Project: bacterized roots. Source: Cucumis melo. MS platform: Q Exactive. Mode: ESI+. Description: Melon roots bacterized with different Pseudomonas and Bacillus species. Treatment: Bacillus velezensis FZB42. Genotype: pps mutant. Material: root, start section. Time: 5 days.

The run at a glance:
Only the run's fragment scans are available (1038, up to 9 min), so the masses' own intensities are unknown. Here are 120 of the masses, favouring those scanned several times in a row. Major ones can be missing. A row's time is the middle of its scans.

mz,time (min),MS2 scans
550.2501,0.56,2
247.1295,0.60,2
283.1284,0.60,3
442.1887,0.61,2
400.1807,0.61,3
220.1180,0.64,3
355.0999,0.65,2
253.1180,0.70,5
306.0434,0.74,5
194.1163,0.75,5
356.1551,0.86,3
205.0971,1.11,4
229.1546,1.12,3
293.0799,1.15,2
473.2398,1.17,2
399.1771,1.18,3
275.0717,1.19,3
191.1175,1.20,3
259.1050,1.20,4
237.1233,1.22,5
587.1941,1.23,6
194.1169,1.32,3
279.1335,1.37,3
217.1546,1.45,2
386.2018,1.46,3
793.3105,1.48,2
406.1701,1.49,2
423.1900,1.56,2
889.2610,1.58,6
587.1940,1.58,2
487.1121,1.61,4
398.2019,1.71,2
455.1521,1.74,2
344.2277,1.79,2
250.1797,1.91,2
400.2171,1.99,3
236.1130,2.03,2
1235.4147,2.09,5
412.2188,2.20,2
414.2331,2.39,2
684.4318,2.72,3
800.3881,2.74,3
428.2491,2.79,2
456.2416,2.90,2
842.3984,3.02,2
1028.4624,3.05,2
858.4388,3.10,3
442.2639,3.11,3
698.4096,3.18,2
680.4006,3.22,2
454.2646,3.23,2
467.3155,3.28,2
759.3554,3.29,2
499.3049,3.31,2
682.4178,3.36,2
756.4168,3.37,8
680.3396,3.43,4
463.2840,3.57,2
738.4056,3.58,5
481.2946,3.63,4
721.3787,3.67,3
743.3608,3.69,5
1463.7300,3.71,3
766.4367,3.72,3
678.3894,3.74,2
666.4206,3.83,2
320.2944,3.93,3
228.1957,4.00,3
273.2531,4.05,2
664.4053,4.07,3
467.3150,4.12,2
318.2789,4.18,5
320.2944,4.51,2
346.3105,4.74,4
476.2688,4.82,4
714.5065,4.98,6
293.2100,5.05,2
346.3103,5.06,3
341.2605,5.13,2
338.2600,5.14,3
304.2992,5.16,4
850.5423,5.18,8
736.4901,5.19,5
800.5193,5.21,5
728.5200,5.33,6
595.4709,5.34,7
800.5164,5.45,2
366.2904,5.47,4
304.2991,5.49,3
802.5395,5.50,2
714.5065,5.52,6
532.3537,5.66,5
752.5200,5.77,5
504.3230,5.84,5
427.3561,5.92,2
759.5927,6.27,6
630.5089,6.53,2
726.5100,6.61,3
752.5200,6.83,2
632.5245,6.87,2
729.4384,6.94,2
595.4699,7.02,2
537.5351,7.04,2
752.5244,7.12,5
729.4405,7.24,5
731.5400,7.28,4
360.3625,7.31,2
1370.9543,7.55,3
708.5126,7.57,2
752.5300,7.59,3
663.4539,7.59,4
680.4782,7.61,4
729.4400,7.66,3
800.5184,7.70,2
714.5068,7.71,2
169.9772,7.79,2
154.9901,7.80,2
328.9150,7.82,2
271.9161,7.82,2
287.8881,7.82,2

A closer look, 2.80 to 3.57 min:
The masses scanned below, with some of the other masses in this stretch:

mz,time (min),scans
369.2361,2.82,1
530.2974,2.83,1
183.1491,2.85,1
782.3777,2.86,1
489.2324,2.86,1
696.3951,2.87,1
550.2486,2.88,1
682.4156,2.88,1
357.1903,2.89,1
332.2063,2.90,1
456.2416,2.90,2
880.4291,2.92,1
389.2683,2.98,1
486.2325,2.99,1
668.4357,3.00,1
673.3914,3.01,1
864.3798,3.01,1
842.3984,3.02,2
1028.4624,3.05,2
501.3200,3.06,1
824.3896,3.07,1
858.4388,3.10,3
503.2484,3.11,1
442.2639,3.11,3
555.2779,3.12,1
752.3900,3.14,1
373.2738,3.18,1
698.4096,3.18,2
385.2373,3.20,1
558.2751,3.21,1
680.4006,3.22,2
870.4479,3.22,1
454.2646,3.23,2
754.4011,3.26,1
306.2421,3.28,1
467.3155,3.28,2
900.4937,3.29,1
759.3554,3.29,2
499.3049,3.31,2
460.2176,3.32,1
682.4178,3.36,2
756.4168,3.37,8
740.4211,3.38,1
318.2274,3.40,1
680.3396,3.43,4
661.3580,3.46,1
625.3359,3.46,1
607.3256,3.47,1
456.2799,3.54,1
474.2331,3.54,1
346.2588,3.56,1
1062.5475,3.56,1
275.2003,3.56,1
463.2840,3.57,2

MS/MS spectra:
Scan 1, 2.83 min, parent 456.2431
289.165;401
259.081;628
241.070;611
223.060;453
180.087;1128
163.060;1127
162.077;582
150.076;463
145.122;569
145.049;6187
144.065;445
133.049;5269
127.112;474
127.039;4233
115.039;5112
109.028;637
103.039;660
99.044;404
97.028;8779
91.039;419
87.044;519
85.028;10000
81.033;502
Likely formula C19H34O11 ([M+NH4]+, ion C19H38NO11+). Estimated probability 0.99.
Assigned peaks: 289.165: C14H25O6+ | 241.070: C11H13O6+ | 223.060: C11H11O5+ | 180.087: C6H14NO5+ | 163.060: C6H11O5+ | 162.077: C6H12NO4+ | 150.076: C5H12NO4+ | 145.122: C8H17O2+ | 145.049: C6H9O4+ | 133.049: C5H9O4+ | 127.112: C8H15O+ | 127.039: C6H7O3+ | 115.039: C5H7O3+ | 109.028: C6H5O2+ | 103.039: C4H7O3+ | 99.044: C5H7O2+ | 97.028: C5H5O2+ | 91.039: C3H7O3+ | 87.044: C4H7O2+ | 85.028: C4H5O2+ | 81.033: C5H5O+

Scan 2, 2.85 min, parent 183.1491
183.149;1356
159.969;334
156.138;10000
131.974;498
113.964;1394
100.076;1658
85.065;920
Likely formula C10H18N2O ([M+H]+, ion C10H19N2O+). Estimated probability 0.94.
Assigned peaks: 183.149: C10H19N2O+ (precursor) | 156.138: C9H18NO+ (loss of HCN) | 100.076: C5H10NO+ (loss of C5H9N) | 85.065: C5H9O+ (loss of C5H10N2)

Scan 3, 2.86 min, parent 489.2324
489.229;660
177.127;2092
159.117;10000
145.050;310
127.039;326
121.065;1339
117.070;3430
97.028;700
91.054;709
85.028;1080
Ion formula C23H37O11+; adduct and structure open. Estimated probability 0.97.
Assigned peaks: 489.229: C23H37O11+ (precursor) | 177.127: C12H17O+ | 159.117: C12H15+ | 121.065: C8H9O+ | 117.070: C9H9+ | 97.028: C5H5O2+ | 91.054: C7H7+ | 85.028: C4H5O2+

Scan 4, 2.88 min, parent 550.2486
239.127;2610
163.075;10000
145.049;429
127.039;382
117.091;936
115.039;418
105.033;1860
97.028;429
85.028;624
Likely formula C24H36O13 ([M+NH4]+, ion C24H40NO13+). Estimated probability 1.00.
Assigned peaks: 239.127: C13H19O4+ | 163.075: C10H11O2+ | 145.049: C6H9O4+ | 117.091: C6H13O2+ | 115.039: C5H7O3+ | 105.033: C7H5O+ | 97.028: C5H5O2+ | 85.028: C4H5O2+

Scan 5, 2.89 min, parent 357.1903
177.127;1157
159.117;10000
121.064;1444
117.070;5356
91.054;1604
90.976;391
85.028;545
Likely formula C18H28O7 ([M+H]+, ion C18H29O7+). Estimated probability 0.91.
Assigned peaks: 177.127: C12H17O+ | 159.117: C12H15+ | 121.064: C8H9O+ | 117.070: C9H9+ | 91.054: C7H7+ | 85.028: C4H5O2+

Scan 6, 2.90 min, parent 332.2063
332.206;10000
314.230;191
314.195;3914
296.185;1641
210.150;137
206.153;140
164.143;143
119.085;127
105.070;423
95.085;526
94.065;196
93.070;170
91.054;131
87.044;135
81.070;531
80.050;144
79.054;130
Ion formula C16H30NO6+; adduct and structure open. Estimated probability 0.99.
Assigned peaks: 332.206: C16H30NO6+ (precursor) | 314.195: C16H28NO5+ (loss of H2O) | 296.185: C16H26NO4+ (loss of 2 H2O) | 105.070: C8H9+ | 95.085: C7H11+ | 94.065: C6H8N+ | 93.070: C7H9+ | 81.070: C6H9+

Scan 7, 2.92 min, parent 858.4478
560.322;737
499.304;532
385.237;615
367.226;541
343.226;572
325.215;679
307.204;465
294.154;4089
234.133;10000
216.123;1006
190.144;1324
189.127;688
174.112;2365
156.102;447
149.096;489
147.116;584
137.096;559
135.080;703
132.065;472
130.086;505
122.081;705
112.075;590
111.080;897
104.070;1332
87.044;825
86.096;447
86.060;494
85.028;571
Ion formula C42H68NO17+; adduct and structure open. Estimated probability 0.92. Likely class: Steroids and steroid derivatives.
Assigned peaks: 560.322: C31H46NO8+ | 499.304: C30H43O6+ | 385.237: C24H33O4+ | 367.226: C24H31O3+ | 343.226: C22H31O3+ | 325.215: C22H29O2+ | 307.204: C22H27O+ | 294.154: C12H24NO7+ | 234.133: C10H20NO5+ | 216.123: C10H18NO4+ | 190.144: C9H20NO3+ | 189.127: C13H17O+ | 174.112: C8H16NO3+ | 156.102: C8H14NO2+ | 149.096: C10H13O+ | 147.116: C11H15+ | 137.096: C9H13O+ | 135.080: C9H11O+ | 132.065: C5H10NO3+ | 130.086: C6H12NO2+ | 122.081: C4H12NO3+ | 112.075: C6H10NO+ | 111.080: C7H11O+ | 104.070: C4H10NO2+ | 87.044: C4H7O2+ | 86.096: C5H12N+ | 86.060: C4H8NO+ | 85.028: C4H5O2+

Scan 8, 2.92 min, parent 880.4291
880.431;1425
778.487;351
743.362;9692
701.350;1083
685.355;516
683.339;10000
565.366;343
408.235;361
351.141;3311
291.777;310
Ion formula C42H67NNaO17+; adduct and structure open. This ion alone may not settle the call. Estimated probability 0.90.
Assigned peaks: 880.431: C42H67NNaO17+ (precursor) | 701.350: C36H54NaO12+ | 685.355: C36H54NaO11+ | 683.339: C36H52NaO11+ | 351.141: C16H24NaO7+

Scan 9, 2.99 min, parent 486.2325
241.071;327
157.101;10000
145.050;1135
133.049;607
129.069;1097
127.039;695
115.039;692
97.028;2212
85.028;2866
Likely formula C23H32O10 ([M+NH4]+, ion C23H36NO10+). Estimated probability 0.95.
Assigned peaks: 157.101: C12H13+ | 145.050: C6H9O4+ | 133.049: C5H9O4+ | 129.069: C10H9+ | 127.039: C6H7O3+ | 115.039: C5H7O3+ | 97.028: C5H5O2+ | 85.028: C4H5O2+

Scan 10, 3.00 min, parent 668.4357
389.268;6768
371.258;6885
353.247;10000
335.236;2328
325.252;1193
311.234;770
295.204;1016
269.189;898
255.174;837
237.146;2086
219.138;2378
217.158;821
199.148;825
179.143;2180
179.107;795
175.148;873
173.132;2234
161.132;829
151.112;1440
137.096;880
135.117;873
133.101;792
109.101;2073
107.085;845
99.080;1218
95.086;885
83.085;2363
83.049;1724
Likely formula C36H58O10 ([M+NH4]+, ion C36H62NO10+). Estimated probability 0.90. Likely class: Steroids and steroid derivatives.
Assigned peaks: 389.268: C24H37O4+ | 371.258: C24H35O3+ | 353.247: C24H33O2+ | 335.236: C24H31O+ | 325.252: C23H33O+ | 295.204: C21H27O+ | 269.189: C19H25O+ | 255.174: C18H23O+ | 219.138: C14H19O2+ | 217.158: C15H21O+ | 199.148: C15H19+ | 179.143: C12H19O+ | 179.107: C11H15O2+ | 175.148: C13H19+ | 173.132: C13H17+ | 161.132: C12H17+ | 151.112: C10H15O+ | 137.096: C9H13O+ | 135.117: C10H15+ | 133.101: C10H13+ | 109.101: C8H13+ | 107.085: C8H11+ | 99.080: C6H11O+ | 95.086: C7H11+ | 83.085: C6H11+ | 83.049: C5H7O+

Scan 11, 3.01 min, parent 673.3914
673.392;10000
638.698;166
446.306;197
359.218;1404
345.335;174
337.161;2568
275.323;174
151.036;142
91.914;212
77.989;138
Appears at about the same time as scan 10, and together they fit one molecule, C36H58O10, as [M+NH4]+ there and [M+Na]+ here. That would make the ion C36H58NaO10+.
Assigned peaks: 673.392: C36H58NaO10+ (precursor) | 359.218: C20H32NaO4+ | 345.335: C21H45O3+ | 337.161: C16H26NaO6+ | 151.036: C6H8NaO3+

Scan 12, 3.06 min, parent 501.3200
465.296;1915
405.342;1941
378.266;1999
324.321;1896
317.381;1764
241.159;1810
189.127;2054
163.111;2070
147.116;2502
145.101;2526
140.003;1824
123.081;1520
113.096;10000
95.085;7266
Ion formula probably C30H45O6+. Estimated probability 0.85. Likely class: Steroids and steroid derivatives.
Assigned peaks: 241.159: C17H21O+ | 189.127: C13H17O+ | 163.111: C11H15O+ | 147.116: C11H15+ | 145.101: C11H13+ | 123.081: C8H11O+ | 113.096: C7H13O+ | 95.085: C7H11+

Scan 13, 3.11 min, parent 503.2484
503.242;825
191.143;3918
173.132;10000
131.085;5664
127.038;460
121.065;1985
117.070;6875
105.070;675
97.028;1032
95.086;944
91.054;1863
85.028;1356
Ion formula C24H39O11+; adduct and structure open. Estimated probability 0.96.
Assigned peaks: 503.242: C24H39O11+ (precursor) | 191.143: C13H19O+ | 173.132: C13H17+ | 131.085: C10H11+ | 127.038: C6H7O3+ | 121.065: C8H9O+ | 117.070: C9H9+ | 105.070: C8H9+ | 97.028: C5H5O2+ | 95.086: C7H11+ | 91.054: C7H7+ | 85.028: C4H5O2+

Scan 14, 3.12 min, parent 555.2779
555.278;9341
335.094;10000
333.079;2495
Likely formula C26H44O11 ([M+Na]+, ion C26H44NaO11+). Estimated probability 0.87.
Assigned peaks: 555.278: C26H44NaO11+ (precursor) | 335.094: C11H20NaO10+ | 333.079: C11H18NaO10+

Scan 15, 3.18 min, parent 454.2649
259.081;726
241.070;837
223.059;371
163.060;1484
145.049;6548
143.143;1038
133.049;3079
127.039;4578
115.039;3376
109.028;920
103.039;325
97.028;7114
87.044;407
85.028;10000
Likely formula C20H36O10 ([M+NH4]+, ion C20H40NO10+). Estimated probability 0.99.
Assigned peaks: 241.070: C11H13O6+ | 163.060: C6H11O5+ | 145.049: C6H9O4+ | 143.143: C9H19O+ | 133.049: C5H9O4+ | 127.039: C6H7O3+ | 115.039: C5H7O3+ | 109.028: C6H5O2+ | 97.028: C5H5O2+ | 87.044: C4H7O2+ | 85.028: C4H5O2+

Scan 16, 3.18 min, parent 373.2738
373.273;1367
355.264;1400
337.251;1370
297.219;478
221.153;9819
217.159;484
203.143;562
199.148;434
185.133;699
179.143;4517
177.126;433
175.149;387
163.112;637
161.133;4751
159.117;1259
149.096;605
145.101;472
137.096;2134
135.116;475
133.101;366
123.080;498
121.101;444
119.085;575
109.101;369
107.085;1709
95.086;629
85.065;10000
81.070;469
Ion formula C24H37O3+; adduct and structure open. Estimated probability 0.99.
Assigned peaks: 373.273: C24H37O3+ (precursor) | 355.264: C24H35O2+ (loss of H2O) | 337.251: C24H33O+ (loss of 2 H2O) | 221.153: C14H21O2+ | 217.159: C15H21O+ | 203.143: C14H19O+ | 199.148: C15H19+ | 185.133: C14H17+ | 179.143: C12H19O+ | 177.126: C12H17O+ | 163.112: C11H15O+ | 161.133: C12H17+ | 159.117: C12H15+ | 149.096: C10H13O+ | 145.101: C11H13+ | 137.096: C9H13O+ | 135.116: C10H15+ | 123.080: C8H11O+ | 121.101: C9H13+ | 119.085: C9H11+ | 107.085: C8H11+ | 95.086: C7H11+ | 85.065: C5H9O+ | 81.070: C6H9+

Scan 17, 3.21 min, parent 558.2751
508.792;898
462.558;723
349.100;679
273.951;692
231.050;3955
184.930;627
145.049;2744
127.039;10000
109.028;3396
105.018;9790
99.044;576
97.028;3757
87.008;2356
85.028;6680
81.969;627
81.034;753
Likely formula C23H40O14 ([M+NH4]+, ion C23H44NO14+). Estimated probability 0.97.
Assigned peaks: 231.050: C9H11O7+ | 145.049: C6H9O4+ | 127.039: C6H7O3+ | 109.028: C6H5O2+ | 105.018: C3H5O4+ | 99.044: C5H7O2+ | 97.028: C5H5O2+ | 87.008: C3H3O3+ | 85.028: C4H5O2+ | 81.034: C5H5O+

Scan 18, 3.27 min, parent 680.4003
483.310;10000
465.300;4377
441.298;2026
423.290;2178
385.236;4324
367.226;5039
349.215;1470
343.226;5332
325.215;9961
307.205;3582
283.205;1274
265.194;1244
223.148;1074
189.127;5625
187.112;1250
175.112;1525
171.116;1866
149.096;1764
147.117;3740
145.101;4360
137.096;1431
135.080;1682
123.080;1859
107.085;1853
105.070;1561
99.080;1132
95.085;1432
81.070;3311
Likely formula C36H54O11 ([M+NH4]+, ion C36H58NO11+). Estimated probability 0.94.
Assigned peaks: 483.310: C30H43O5+ | 441.298: C28H41O4+ | 423.290: C28H39O3+ | 385.236: C24H33O4+ | 367.226: C24H31O3+ | 349.215: C24H29O2+ | 343.226: C22H31O3+ | 325.215: C22H29O2+ | 307.205: C22H27O+ | 283.205: C20H27O+ | 265.194: C20H25+ | 223.148: C17H19+ | 189.127: C13H17O+ | 187.112: C13H15O+ | 175.112: C12H15O+ | 171.116: C13H15+ | 149.096: C10H13O+ | 147.117: C11H15+ | 145.101: C11H13+ | 137.096: C9H13O+ | 135.080: C9H11O+ | 123.080: C8H11O+ | 107.085: C8H11+ | 105.070: C8H9+ | 99.080: C6H11O+ | 95.085: C7H11+ | 81.070: C6H9+

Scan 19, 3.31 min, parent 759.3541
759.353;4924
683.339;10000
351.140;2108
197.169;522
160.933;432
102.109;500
Ion formula C38H56NaO14+; adduct and structure open. Estimated probability 0.91. Likely class: Steroids and steroid derivatives.
Assigned peaks: 759.353: C38H56NaO14+ (precursor) | 351.140: C16H24NaO7+

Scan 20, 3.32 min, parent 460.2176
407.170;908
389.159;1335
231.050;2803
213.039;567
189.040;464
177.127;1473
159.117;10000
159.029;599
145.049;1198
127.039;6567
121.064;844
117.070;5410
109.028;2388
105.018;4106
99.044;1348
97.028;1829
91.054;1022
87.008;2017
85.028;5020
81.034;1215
Likely formula C21H30O10 ([M+NH4]+, ion C21H34NO10+). Estimated probability 1.00.
Assigned peaks: 407.170: C21H27O8+ (loss of 2 H2O + NH3) | 389.159: C21H25O7+ | 231.050: C9H11O7+ | 213.039: C9H9O6+ | 189.040: C7H9O6+ | 177.127: C12H17O+ | 159.117: C12H15+ | 159.029: C6H7O5+ | 145.049: C6H9O4+ | 127.039: C6H7O3+ | 121.064: C8H9O+ | 117.070: C9H9+ | 109.028: C6H5O2+ | 105.018: C3H5O4+ | 99.044: C5H7O2+ | 97.028: C5H5O2+ | 91.054: C7H7+ | 87.008: C3H3O3+ | 85.028: C4H5O2+ | 81.034: C5H5O+

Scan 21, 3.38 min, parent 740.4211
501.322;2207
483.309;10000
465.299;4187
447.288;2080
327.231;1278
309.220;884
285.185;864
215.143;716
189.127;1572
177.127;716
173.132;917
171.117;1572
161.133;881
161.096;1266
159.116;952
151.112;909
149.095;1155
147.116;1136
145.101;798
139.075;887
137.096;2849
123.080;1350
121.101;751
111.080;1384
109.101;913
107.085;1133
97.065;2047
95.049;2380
Likely formula C38H58O13 ([M+NH4]+, ion C38H62NO13+). Estimated probability 0.99. Likely class: Steroids and steroid derivatives.
Assigned peaks: 501.322: C30H45O6+ | 483.309: C30H43O5+ | 327.231: C22H31O2+ | 309.220: C22H29O+ | 285.185: C19H25O2+ | 215.143: C15H19O+ | 189.127: C13H17O+ | 177.127: C12H17O+ | 173.132: C13H17+ | 171.117: C13H15+ | 161.133: C12H17+ | 161.096: C11H13O+ | 159.116: C12H15+ | 151.112: C10H15O+ | 149.095: C10H13O+ | 147.116: C11H15+ | 145.101: C11H13+ | 139.075: C8H11O2+ | 137.096: C9H13O+ | 123.080: C8H11O+ | 121.101: C9H13+ | 111.080: C7H11O+ | 109.101: C8H13+ | 107.085: C8H11+ | 97.065: C6H9O+ | 95.049: C6H7O+
Candidates for C38H58O13 [M+NH4]+, with the chance of each: CC(=O)OC(C)(C)C=CC(=O)C(C)(O)C1C(O)CC2(C)C3CC=C4C(CC(OC5OC(CO)C(O)C(O)C5O)C(O)C4(C)C)C3(C)C(=O)CC12C 0.20 | other 0.80

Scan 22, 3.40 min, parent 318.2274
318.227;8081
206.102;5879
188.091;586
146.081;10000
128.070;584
Ion formula probably C16H32NO5+. Estimated probability 0.73.
Assigned peaks: 318.227: C16H32NO5+ (precursor) | 206.102: C8H16NO5+ | 188.091: C8H14NO4+ | 146.081: C6H12NO3+ | 128.070: C6H10NO2+

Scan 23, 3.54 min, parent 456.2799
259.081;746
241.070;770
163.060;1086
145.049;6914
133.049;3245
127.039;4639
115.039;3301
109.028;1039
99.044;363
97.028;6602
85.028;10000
Tentatively CCCCCCCCOC1OC(COC2OC(C)C(O)C(O)C2O)C(O)C(O)C1O or a related isomer (C20H38O10, [M+NH4]+). Estimated probability 0.52.
Assigned peaks: 241.070: C11H13O6+ | 163.060: C6H11O5+ | 145.049: C6H9O4+ | 133.049: C5H9O4+ | 127.039: C6H7O3+ | 115.039: C5H7O3+ | 109.028: C6H5O2+ | 97.028: C5H5O2+ | 85.028: C4H5O2+

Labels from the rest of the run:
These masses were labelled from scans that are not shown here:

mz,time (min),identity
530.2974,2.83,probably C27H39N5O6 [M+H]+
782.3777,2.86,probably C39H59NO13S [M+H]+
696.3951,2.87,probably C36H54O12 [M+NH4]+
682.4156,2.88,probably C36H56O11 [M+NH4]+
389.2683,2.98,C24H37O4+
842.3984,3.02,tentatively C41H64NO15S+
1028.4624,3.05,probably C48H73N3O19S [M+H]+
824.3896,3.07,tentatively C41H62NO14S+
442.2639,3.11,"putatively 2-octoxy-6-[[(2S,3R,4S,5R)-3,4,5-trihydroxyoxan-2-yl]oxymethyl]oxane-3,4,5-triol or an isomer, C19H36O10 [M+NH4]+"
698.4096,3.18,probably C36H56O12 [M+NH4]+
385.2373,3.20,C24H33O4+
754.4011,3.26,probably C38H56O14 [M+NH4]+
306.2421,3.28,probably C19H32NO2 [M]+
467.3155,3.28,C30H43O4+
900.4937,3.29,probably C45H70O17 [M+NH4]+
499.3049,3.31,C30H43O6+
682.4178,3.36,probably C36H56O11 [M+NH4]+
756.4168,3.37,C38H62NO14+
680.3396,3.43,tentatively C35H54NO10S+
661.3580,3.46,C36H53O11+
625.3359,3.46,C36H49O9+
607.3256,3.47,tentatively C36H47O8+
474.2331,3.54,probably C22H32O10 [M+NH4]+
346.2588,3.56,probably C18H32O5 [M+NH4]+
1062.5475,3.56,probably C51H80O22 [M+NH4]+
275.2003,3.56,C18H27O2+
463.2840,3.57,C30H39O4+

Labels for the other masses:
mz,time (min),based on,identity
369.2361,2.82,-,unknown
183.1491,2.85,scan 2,probably C10H18N2O [M+H]+
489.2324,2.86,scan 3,C23H37O11+
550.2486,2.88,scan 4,probably C24H36O13 [M+NH4]+
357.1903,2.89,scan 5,probably C18H28O7 [M+H]+
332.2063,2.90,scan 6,C16H30NO6+
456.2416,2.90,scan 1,probably C19H34O11 [M+NH4]+
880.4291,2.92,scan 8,probably C42H67NNaO17+
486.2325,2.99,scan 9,probably C23H32O10 [M+NH4]+
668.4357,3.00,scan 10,probably C36H58O10 [M+NH4]+
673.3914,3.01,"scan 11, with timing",probably [M+Na]+ of the molecule that gives 668.4357 (C36H58O10)
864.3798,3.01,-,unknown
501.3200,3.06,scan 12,tentatively C30H45O6+
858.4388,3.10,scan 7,C42H68NO17+
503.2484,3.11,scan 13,C24H39O11+
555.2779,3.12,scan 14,probably C26H44O11 [M+Na]+
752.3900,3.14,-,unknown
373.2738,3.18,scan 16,C24H37O3+
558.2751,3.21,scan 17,probably C23H40O14 [M+NH4]+
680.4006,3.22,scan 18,probably C36H54O11 [M+NH4]+
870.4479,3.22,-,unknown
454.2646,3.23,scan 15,probably C20H36O10 [M+NH4]+
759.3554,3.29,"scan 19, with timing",probably [M+Na]+ of the molecule that gives 754.4011 (C38H56O14)
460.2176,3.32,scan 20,probably C21H30O10 [M+NH4]+
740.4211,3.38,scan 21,probably C38H58O13 [M+NH4]+
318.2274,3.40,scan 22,tentatively C16H32NO5+
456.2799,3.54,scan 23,"tentatively CCCCCCCCOC1OC(COC2OC(C)C(O)C(O)C2O)C(O)C(O)C1O or an isomer, C20H38O10 [M+NH4]+"

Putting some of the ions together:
- At 3.00 min, 2 masses probably come from one molecule, C36H58O10: 668.4357 [M+NH4]+ and 673.3914 [M+Na]+.
- At 3.26 min, 2 masses probably come from one molecule, C38H56O14: 754.4011 [M+NH4]+ and 759.3554 [M+Na]+.